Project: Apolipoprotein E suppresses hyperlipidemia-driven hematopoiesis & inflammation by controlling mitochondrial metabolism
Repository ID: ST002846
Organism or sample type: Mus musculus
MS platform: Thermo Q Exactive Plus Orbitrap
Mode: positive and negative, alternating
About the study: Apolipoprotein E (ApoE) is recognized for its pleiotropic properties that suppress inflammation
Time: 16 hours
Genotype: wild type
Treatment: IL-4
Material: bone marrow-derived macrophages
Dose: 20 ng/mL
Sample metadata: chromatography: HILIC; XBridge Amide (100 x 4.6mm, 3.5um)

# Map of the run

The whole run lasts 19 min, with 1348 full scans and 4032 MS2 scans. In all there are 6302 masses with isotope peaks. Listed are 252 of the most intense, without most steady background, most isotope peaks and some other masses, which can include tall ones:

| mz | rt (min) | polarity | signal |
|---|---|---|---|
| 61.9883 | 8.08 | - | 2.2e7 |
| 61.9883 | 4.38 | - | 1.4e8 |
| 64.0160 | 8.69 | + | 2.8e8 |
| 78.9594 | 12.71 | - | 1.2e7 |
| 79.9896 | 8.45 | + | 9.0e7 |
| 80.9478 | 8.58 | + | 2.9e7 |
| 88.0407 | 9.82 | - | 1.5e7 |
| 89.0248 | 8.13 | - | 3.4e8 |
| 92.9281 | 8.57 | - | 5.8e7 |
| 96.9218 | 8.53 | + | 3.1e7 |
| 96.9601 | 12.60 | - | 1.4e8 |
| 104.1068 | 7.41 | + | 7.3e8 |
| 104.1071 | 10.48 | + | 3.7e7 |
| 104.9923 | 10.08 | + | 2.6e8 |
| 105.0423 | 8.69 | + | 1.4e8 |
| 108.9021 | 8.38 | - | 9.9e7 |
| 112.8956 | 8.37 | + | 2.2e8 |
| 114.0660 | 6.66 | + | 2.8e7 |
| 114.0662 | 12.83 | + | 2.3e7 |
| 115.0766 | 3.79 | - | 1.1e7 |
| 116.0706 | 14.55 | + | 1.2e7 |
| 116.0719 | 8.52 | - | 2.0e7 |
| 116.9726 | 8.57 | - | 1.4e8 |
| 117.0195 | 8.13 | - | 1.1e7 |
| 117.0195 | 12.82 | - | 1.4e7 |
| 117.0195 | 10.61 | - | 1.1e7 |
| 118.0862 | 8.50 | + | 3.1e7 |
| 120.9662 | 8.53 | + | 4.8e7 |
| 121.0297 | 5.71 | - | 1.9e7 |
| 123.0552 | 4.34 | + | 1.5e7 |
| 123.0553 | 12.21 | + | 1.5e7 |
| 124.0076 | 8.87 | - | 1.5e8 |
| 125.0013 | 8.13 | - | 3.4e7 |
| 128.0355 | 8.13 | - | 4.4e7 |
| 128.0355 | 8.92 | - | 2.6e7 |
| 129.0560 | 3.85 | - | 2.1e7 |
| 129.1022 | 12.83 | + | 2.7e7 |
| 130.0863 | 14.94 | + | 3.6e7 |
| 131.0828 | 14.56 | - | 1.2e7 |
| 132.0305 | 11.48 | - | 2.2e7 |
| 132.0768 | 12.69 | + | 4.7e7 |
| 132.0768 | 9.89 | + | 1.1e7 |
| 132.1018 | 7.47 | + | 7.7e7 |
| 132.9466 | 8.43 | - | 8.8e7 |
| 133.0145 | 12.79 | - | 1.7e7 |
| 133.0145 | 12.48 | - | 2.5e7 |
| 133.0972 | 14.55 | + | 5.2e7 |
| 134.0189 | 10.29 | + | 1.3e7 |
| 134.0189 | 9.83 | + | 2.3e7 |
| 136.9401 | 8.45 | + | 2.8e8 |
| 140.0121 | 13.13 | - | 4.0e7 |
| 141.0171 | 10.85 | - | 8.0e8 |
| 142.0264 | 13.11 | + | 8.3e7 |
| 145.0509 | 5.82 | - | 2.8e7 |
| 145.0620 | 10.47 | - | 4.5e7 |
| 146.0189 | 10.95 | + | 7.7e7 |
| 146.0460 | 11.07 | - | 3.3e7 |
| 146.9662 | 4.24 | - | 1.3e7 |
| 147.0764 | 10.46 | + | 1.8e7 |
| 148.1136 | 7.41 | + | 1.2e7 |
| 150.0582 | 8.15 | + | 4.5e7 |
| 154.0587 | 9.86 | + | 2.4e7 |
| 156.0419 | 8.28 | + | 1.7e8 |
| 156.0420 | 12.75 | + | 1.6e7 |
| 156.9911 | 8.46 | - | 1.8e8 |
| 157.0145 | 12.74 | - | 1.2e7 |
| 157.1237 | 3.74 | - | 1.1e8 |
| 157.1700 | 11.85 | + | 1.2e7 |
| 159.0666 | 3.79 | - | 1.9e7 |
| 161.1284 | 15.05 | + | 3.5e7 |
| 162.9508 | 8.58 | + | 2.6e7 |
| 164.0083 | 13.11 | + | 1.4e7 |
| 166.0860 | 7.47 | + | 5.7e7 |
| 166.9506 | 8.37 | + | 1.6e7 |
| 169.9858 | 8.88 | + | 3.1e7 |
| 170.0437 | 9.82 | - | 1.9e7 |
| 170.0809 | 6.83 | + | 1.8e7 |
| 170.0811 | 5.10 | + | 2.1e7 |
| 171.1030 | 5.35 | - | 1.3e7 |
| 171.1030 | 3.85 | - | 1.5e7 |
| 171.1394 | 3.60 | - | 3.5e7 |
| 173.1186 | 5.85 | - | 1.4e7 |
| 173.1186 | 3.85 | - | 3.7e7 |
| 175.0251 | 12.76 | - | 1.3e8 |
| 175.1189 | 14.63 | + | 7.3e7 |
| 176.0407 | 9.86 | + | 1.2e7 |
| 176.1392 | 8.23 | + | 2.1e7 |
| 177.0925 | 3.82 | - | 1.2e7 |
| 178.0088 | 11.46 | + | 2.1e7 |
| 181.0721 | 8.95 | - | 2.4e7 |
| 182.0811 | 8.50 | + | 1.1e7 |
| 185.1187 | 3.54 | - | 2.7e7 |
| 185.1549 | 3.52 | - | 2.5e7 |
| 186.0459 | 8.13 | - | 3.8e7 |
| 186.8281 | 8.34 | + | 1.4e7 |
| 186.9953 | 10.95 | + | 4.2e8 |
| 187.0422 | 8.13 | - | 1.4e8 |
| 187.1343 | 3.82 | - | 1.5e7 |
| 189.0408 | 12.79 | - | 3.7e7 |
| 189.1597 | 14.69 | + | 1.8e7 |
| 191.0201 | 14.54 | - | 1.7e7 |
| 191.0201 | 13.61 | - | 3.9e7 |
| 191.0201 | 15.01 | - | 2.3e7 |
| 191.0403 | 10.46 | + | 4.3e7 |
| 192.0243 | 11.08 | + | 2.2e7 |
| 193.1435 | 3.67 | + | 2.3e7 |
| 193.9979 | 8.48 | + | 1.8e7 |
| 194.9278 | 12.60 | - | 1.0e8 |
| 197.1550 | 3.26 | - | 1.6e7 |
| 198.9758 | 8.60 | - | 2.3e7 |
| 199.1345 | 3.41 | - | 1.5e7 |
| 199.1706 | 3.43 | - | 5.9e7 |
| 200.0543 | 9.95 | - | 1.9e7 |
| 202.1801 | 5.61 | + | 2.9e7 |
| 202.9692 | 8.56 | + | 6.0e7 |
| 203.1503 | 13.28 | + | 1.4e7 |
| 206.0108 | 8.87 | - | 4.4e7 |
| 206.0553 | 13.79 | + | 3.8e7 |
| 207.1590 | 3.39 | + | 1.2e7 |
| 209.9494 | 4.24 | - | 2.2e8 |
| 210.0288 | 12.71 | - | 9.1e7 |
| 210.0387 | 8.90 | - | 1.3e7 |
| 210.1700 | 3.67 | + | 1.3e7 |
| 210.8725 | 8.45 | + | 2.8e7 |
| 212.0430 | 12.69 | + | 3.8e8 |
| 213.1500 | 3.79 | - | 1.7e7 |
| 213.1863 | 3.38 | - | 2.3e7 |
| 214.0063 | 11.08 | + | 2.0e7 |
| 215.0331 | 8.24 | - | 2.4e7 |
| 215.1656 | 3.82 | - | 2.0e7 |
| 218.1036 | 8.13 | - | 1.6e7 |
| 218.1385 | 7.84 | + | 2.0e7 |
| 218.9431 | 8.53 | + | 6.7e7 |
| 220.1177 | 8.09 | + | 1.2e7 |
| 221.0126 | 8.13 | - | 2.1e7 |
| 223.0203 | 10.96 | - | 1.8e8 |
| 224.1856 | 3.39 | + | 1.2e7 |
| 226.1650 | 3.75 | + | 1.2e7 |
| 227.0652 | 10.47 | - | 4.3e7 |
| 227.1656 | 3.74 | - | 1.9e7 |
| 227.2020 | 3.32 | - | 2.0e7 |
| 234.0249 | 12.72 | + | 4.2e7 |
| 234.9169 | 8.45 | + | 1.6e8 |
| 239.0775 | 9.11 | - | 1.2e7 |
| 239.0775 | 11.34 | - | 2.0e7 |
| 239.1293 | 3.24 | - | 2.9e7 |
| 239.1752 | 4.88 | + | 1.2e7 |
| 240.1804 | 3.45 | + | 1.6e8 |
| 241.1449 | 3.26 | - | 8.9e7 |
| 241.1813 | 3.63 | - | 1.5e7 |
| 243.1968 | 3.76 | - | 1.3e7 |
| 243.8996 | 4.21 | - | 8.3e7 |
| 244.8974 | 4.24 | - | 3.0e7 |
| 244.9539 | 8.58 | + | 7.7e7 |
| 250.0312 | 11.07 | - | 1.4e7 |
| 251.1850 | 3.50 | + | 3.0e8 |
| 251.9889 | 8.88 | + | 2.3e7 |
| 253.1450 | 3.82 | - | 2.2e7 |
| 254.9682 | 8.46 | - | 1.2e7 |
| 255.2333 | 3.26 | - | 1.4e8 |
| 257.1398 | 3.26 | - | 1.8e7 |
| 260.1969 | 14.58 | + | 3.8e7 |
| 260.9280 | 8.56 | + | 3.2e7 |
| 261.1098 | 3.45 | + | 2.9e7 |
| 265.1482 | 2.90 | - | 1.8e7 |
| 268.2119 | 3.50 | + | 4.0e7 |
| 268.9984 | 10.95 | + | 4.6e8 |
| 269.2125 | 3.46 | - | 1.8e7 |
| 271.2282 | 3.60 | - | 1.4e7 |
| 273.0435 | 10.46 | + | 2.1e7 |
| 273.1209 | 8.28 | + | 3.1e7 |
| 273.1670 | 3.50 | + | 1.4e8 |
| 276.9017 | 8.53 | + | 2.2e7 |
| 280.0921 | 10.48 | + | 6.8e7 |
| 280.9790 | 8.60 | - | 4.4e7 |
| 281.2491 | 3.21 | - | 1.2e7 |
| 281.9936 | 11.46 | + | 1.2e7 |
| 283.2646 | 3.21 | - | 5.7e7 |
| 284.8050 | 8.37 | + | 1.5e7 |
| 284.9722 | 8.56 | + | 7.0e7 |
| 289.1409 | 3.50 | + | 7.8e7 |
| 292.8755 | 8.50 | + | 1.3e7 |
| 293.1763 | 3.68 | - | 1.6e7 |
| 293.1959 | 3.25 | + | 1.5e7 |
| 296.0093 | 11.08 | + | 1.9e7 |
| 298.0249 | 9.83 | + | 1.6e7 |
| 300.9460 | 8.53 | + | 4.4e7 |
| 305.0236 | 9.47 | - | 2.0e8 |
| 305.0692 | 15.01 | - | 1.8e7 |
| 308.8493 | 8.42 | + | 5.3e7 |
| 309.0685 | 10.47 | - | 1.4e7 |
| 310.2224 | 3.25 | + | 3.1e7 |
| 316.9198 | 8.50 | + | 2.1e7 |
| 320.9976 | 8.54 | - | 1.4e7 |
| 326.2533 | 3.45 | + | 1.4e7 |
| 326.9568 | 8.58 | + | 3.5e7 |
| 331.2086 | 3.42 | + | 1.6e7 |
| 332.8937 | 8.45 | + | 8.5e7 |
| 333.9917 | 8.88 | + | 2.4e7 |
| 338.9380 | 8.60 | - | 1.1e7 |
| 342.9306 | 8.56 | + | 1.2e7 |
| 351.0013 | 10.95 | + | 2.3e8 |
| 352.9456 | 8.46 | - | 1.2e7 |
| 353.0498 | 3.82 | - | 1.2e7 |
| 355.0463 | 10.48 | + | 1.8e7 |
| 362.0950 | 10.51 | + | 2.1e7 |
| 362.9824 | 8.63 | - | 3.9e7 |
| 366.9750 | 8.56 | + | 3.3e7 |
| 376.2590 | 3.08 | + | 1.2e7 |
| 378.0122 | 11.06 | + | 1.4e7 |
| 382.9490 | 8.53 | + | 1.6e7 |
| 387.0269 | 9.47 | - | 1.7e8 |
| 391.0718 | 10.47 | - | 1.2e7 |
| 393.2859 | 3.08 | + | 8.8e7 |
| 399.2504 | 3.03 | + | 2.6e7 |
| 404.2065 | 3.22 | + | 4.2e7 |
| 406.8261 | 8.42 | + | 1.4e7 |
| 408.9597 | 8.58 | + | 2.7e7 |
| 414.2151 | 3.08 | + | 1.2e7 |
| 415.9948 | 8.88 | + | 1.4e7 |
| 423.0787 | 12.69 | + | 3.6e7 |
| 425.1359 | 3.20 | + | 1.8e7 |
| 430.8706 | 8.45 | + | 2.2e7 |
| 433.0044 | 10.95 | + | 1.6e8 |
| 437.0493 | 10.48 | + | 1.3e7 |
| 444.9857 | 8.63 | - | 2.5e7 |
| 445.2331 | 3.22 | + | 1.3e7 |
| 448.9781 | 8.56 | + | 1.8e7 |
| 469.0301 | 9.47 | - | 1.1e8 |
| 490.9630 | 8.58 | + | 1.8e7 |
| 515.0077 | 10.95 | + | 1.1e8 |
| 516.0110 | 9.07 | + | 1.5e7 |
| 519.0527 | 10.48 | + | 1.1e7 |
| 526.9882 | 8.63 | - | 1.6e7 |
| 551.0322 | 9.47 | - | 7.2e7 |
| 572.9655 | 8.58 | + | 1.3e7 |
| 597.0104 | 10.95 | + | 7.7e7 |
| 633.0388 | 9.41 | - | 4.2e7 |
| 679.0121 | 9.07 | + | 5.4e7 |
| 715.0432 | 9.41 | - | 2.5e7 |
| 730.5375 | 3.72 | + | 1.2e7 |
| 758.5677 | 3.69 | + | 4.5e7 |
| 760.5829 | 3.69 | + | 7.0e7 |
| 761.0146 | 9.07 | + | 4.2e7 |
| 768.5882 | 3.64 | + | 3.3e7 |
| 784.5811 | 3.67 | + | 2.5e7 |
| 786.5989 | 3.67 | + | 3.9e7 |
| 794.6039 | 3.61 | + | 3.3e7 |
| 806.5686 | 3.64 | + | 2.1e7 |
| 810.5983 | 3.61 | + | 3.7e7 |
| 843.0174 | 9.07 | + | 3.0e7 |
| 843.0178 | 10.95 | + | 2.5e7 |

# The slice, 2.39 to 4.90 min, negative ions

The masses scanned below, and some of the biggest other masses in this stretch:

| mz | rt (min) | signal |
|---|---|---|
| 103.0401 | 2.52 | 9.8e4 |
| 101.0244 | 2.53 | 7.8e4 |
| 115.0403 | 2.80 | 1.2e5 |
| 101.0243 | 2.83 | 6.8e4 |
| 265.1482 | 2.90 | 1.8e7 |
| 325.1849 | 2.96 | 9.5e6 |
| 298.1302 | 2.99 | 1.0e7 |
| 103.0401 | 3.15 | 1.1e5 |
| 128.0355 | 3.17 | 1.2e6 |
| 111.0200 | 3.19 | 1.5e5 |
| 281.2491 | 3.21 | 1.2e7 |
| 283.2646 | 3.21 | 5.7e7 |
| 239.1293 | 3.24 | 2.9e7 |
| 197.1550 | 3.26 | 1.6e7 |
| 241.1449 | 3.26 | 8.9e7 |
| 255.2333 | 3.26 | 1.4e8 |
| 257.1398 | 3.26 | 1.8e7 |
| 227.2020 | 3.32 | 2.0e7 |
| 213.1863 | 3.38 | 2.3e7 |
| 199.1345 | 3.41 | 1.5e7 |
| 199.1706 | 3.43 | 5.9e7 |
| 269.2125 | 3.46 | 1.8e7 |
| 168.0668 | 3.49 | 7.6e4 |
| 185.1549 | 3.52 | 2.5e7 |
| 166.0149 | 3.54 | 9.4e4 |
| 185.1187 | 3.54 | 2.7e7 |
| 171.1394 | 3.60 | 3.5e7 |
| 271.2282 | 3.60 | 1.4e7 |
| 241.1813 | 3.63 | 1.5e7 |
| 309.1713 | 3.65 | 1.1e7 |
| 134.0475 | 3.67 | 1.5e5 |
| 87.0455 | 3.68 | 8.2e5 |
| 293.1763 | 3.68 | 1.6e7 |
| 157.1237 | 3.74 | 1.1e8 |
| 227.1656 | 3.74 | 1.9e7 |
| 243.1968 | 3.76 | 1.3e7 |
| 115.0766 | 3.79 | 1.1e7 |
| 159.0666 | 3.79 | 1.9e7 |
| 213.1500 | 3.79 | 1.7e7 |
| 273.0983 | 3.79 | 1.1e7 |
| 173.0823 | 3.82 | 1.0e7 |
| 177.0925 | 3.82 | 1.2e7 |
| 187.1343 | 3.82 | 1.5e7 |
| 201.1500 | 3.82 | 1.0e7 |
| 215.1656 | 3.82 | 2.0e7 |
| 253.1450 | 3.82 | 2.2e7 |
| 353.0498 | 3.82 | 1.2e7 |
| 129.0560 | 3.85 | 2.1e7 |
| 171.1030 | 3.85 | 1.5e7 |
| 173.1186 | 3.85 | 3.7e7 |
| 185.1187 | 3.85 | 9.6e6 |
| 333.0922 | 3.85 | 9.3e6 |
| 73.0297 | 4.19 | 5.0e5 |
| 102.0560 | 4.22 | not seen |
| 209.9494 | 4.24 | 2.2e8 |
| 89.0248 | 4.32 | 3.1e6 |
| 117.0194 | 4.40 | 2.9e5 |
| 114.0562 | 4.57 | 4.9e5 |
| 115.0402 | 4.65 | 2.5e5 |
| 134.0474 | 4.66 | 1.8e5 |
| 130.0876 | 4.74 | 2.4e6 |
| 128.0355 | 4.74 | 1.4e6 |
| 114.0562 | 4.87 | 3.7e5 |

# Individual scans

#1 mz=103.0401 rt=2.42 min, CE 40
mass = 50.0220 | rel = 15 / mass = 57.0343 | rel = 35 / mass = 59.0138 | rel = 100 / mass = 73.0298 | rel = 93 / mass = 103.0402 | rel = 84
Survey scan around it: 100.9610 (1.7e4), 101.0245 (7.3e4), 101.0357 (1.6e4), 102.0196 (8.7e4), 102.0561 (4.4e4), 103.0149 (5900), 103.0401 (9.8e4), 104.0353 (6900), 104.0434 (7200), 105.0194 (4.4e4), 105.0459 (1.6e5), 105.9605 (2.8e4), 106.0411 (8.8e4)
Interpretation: Ion formula C4H7O3-; adduct and structure open. (p = 1.00).
Peak formulas, by exact mass: 103.0402: precursor | 73.0298: C3H5O2- (CH2O lost) | 59.0138: C2H3O2- (C2H4O lost) | 57.0343: C3H5O- (CH2O2 lost)

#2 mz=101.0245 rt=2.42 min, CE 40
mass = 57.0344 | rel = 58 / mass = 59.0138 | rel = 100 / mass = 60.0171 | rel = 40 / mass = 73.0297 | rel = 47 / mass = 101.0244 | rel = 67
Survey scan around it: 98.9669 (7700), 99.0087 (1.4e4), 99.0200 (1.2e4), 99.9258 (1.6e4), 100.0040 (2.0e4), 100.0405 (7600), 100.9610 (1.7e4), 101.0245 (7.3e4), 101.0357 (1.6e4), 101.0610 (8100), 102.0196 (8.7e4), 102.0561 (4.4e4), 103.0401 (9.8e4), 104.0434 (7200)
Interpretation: Ion formula C4H5O3-; adduct and structure open. (p = 1.00).
Peak formulas, by exact mass: 101.0244: precursor | 73.0297: C3H5O2- (CO lost) | 59.0138: C2H3O2- (C2H2O lost) | 57.0344: C3H5O- (CO2 lost)

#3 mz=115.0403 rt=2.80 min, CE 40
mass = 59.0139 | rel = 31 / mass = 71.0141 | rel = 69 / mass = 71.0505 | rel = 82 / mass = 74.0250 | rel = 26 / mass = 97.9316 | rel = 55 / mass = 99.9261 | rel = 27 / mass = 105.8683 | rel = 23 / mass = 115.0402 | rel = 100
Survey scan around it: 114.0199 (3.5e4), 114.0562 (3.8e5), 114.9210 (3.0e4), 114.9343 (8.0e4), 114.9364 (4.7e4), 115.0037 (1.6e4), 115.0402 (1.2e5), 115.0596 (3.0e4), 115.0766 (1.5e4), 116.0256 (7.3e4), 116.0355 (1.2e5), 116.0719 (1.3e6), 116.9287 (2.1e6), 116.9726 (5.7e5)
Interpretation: Likely formula C5H8O3 ([M-H]-, ion C5H7O3-). (p = 0.93).
Peak formulas, by exact mass: 115.0402: precursor | 71.0505: C4H7O- (CO2 lost) | 71.0141: C3H3O2- (C2H4O lost) | 59.0139: C2H3O2- (C3H4O lost)
Candidates for C5H8O3 [M-H]-, with the chance of each: 5-oxopentanoate, O=CCCCC(=O)O 17% | not listed 83%

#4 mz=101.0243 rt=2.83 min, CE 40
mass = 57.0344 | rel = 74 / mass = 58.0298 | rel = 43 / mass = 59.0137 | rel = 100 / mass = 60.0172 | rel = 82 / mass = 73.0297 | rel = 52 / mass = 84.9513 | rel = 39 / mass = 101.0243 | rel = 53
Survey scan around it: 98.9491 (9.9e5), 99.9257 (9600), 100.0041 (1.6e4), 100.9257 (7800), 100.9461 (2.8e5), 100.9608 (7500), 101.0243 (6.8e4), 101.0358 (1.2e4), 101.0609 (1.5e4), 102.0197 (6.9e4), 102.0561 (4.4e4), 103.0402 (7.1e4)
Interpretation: Ion formula C4H5O3-; adduct and structure open. (p = 1.00).
Peak formulas, by exact mass: 101.0243: precursor | 73.0297: C3H5O2- (CO lost) | 59.0137: C2H3O2- (C2H2O lost) | 57.0344: C3H5O- (CO2 lost)

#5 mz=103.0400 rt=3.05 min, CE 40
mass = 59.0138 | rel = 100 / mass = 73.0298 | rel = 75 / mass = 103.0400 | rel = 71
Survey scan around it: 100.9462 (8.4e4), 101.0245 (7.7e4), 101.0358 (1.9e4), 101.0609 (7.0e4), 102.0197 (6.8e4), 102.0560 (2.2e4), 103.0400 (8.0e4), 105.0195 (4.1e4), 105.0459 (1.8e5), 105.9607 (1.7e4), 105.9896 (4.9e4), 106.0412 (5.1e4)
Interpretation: Ion formula C4H7O3-; adduct and structure open. (p = 1.00).
Peak formulas, by exact mass: 103.0400: precursor | 73.0298: C3H5O2- (CH2O lost) | 59.0138: C2H3O2- (C2H4O lost)

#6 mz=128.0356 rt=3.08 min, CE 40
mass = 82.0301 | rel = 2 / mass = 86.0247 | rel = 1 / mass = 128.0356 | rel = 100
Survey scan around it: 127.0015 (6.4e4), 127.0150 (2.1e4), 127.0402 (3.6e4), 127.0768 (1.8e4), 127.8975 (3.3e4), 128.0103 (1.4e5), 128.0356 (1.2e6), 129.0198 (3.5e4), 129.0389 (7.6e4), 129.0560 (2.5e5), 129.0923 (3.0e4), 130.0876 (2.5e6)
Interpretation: Ion formula C5H6NO3-; adduct and structure open. (p = 1.00).
Peak formulas, by exact mass: 128.0356: precursor | 86.0247: C3H4NO2- (C2H2O lost) | 82.0301: C4H4NO- (CH2O2 lost)

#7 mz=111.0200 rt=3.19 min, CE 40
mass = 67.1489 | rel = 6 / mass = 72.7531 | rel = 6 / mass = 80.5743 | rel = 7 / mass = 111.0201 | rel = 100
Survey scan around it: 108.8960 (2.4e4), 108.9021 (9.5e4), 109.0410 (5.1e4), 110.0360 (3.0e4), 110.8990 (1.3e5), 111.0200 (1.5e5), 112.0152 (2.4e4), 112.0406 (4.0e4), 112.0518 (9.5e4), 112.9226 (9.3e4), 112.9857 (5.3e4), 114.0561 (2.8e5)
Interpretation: Ion formula probably C4H3N2O2-. This scan alone may not settle the call.

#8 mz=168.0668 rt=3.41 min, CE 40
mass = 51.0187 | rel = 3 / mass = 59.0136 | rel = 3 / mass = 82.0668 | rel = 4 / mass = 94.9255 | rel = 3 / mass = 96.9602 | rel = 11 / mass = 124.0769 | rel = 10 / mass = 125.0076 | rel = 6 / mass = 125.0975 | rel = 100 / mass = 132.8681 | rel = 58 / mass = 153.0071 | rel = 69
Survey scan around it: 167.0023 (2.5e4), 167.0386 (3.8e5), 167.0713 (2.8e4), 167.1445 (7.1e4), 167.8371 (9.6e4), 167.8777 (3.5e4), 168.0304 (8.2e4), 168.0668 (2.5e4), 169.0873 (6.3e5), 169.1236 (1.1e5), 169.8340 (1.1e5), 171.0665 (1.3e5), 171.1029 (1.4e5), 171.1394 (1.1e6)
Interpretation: Small ions: 124.0769 C7H10NO-. No confident formula. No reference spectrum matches. The spectrum may be mixed.

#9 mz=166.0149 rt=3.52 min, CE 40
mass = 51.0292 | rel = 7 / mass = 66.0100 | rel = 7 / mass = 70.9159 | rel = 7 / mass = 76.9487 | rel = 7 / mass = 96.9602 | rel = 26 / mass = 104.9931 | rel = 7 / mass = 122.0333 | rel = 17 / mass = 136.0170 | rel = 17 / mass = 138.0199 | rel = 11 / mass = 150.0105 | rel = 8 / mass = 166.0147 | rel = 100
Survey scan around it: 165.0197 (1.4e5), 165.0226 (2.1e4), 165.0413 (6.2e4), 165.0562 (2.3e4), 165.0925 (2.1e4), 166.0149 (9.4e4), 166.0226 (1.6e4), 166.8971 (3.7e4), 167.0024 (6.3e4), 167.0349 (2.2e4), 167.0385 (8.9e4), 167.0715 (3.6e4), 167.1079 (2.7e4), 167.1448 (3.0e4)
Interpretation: Likely formula C7H5NO4 ([M-H]-, ion C7H4NO4-).

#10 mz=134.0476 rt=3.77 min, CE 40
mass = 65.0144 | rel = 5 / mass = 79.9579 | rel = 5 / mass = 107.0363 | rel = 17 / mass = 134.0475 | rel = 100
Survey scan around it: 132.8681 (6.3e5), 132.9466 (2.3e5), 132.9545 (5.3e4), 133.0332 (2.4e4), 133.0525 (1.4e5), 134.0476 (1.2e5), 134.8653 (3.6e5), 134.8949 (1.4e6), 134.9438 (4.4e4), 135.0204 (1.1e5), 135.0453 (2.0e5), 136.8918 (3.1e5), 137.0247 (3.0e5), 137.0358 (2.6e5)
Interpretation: Ion formula C5H4N5-; adduct and structure open. (p = 1.00).
Peak formulas, by exact mass: 134.0475: precursor | 107.0363: C4H3N4- (HCN lost) | 65.0144: C3HN2- (C2H3N3 lost)

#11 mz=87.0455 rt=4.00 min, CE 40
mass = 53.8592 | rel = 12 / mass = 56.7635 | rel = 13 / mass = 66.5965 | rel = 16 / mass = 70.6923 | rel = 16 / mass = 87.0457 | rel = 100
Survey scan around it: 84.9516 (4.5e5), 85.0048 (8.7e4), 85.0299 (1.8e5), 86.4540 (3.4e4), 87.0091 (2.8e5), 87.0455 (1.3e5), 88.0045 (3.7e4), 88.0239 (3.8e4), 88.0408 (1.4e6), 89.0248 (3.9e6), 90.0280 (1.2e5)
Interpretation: Ion formula probably C4H7O2-. May be an in-source fragment. The spectrum may be mixed.

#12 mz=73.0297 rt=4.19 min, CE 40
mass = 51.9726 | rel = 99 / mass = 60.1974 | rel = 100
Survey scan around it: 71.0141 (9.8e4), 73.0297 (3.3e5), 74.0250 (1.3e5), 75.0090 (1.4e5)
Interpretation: Ion formula probably C3H5O2-. This scan alone may not settle the call. Some main peaks are unassigned, so the spectrum may be mixed.

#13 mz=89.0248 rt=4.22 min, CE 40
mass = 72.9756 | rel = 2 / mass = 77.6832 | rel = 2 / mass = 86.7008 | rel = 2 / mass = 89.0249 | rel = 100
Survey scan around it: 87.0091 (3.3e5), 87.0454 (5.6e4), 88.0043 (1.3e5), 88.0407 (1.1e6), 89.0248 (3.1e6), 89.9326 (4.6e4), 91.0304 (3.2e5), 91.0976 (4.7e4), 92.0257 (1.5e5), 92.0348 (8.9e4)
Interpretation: Ion formula probably C3H5O3-. This scan alone may not settle the call.

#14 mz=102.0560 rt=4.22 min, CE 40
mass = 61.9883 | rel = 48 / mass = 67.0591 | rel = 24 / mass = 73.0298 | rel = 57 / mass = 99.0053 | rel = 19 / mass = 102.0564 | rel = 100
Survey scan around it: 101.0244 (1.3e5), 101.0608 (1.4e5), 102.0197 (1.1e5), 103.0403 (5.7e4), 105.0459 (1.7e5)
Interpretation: Ion formula C4H8NO2-; adduct and structure open.

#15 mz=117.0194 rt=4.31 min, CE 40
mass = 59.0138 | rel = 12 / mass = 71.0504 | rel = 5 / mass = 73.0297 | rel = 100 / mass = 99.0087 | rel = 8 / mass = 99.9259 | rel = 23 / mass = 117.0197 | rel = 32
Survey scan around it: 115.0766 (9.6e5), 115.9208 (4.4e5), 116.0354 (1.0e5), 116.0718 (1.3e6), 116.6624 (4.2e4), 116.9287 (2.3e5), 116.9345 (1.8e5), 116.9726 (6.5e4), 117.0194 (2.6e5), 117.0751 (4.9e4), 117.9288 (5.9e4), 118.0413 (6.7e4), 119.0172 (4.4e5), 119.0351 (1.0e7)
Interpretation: Ion formula C4H5O4-; adduct and structure open. (p = 1.00).
Peak formulas, by exact mass: 117.0197: precursor | 99.0087: C4H3O3- (H2O lost) | 73.0297: C3H5O2- (CO2 lost) | 59.0138: C2H3O2- (C2H2O2 lost)

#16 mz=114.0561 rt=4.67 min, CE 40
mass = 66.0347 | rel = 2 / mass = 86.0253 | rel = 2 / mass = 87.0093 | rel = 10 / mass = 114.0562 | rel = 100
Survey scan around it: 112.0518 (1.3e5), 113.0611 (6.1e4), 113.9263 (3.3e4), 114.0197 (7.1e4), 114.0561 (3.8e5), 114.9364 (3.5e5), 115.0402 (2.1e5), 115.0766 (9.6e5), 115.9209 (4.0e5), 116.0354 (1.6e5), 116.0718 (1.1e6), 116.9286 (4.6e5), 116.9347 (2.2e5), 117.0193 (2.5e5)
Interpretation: Ion formula probably C5H8NO2-. This scan alone may not settle the call.

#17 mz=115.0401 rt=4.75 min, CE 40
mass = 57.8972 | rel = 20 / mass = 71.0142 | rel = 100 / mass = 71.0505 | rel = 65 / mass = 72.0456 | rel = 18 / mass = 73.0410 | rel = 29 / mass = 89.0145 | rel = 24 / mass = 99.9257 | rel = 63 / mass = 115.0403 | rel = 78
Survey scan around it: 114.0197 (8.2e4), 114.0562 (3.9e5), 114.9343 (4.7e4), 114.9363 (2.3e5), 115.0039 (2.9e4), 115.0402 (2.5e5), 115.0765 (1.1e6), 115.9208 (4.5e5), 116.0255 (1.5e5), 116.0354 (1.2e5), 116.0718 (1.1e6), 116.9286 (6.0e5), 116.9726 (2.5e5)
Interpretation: Likely formula C5H8O3 ([M-H]-, ion C5H7O3-). (p = 0.81) The spectrum may be mixed.
Peak formulas, by exact mass: 115.0403: precursor | 71.0505: C4H7O- (CO2 lost) | 71.0142: C3H3O2- (C2H4O lost)

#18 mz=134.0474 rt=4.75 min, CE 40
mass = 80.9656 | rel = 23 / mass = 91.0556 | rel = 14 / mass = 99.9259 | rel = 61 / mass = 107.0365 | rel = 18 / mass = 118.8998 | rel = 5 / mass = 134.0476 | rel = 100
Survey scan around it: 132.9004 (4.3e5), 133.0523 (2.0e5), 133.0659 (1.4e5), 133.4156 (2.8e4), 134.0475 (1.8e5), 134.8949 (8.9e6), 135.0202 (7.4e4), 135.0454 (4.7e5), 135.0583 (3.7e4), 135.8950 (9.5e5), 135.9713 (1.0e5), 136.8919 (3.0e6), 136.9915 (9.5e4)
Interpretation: Ion formula probably C5H4N5-.

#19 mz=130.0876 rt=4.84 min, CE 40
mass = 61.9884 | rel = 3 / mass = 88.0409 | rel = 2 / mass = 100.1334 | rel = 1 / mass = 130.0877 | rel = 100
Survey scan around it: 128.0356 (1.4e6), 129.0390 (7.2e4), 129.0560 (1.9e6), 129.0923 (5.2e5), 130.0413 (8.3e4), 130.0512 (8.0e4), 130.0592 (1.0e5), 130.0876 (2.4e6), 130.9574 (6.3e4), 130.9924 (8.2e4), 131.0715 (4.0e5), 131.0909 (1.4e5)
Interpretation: Ion formula C6H12NO2-; adduct and structure open.

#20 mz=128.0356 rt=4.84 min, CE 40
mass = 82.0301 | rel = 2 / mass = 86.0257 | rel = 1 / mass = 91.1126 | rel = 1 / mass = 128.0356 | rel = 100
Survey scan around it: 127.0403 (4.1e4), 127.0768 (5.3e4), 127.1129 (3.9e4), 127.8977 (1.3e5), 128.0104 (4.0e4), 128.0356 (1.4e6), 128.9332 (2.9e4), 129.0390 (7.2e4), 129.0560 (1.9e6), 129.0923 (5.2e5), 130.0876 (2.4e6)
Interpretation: Ion formula C5H6NO3-; adduct and structure open. (p = 1.00).
Peak formulas, by exact mass: 128.0356: precursor | 86.0257: C3H4NO2- (C2H2O lost) | 82.0301: C4H4NO- (CH2O2 lost)

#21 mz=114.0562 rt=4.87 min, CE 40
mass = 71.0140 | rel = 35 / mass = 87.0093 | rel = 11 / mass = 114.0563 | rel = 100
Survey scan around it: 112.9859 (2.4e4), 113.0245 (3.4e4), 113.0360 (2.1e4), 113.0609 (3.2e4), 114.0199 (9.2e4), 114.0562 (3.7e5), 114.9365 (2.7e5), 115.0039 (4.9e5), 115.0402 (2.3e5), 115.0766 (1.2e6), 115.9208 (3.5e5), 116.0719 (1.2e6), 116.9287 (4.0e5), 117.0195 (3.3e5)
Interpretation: Ion formula probably C5H8NO2-. (p = 0.85).
Peak formulas, by exact mass: 114.0563: precursor | 71.0140: C3H3O2- (C2H5N lost)

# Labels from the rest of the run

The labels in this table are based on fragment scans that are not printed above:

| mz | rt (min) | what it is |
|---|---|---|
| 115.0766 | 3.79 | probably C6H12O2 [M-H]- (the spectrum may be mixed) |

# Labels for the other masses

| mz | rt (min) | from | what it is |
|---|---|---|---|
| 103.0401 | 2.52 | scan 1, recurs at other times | C4H7O3- (perhaps background, or a peak's tail) |
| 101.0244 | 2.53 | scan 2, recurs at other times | C4H5O3- (perhaps background, or a peak's tail) |
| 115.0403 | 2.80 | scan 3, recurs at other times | probably C5H8O3 [M-H]- (perhaps background, or a peak's tail) |
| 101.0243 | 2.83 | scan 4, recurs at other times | C4H5O3- (perhaps background, or a peak's tail) |
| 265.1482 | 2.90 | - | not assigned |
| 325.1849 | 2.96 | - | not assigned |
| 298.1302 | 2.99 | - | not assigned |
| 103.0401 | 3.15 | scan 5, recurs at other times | C4H7O3- (perhaps background, or a peak's tail) |
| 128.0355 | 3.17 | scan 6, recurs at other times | C5H6NO3- (perhaps background, or a peak's tail) |
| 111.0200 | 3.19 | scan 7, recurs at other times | tentatively C4H3N2O2- (perhaps background, or a peak's tail) |
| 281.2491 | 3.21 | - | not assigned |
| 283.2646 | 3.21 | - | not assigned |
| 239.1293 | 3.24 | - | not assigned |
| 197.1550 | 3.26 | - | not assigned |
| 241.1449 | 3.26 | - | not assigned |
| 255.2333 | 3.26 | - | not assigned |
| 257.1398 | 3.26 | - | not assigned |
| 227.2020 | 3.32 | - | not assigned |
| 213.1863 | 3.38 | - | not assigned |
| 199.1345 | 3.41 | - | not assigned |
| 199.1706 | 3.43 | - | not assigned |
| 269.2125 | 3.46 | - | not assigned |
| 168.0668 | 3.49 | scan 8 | not assigned |
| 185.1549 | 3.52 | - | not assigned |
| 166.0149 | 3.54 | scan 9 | probably C7H5NO4 [M-H]- |
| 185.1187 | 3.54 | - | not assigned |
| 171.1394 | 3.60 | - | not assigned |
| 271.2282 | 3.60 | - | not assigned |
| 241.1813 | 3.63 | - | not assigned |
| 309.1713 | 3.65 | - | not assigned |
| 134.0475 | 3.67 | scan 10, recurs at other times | C5H4N5- (perhaps background, or a peak's tail) |
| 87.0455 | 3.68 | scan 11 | tentatively C4H7O2- (the spectrum may be mixed) |
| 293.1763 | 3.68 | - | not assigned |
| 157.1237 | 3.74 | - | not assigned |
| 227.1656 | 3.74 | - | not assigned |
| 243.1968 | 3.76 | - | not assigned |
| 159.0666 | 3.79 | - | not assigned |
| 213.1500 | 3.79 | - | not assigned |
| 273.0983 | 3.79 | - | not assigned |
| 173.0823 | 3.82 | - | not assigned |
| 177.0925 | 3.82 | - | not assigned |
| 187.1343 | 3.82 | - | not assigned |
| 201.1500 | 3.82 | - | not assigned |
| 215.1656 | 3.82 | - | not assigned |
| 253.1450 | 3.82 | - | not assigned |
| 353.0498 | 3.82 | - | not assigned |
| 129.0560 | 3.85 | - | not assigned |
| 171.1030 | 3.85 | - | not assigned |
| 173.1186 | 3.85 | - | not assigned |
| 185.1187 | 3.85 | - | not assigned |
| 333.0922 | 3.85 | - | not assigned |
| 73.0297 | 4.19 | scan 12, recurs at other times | tentatively C3H5O2- (the spectrum may be mixed) (perhaps background, or a peak's tail) |
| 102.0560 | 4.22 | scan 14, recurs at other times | probably C4H8NO2- (not in the survey scan, so doubtful) (perhaps background, or a peak's tail) |
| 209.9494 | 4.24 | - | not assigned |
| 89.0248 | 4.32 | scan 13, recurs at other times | tentatively C3H5O3- (perhaps background, or a peak's tail) |
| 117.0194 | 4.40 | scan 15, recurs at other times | C4H5O4- (perhaps background, or a peak's tail) |
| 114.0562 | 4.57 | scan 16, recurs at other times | tentatively C5H8NO2- (perhaps background, or a peak's tail) |
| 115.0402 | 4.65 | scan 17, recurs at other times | probably C5H8O3 [M-H]- (the spectrum may be mixed) (perhaps background, or a peak's tail) |
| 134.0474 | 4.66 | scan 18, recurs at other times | tentatively C5H4N5- (perhaps background, or a peak's tail) |
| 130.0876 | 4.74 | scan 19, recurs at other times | probably C6H12NO2- (perhaps background, or a peak's tail) |
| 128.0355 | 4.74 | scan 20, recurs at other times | C5H6NO3- (perhaps background, or a peak's tail) |
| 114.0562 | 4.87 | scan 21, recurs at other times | tentatively C5H8NO2- (perhaps background, or a peak's tail) |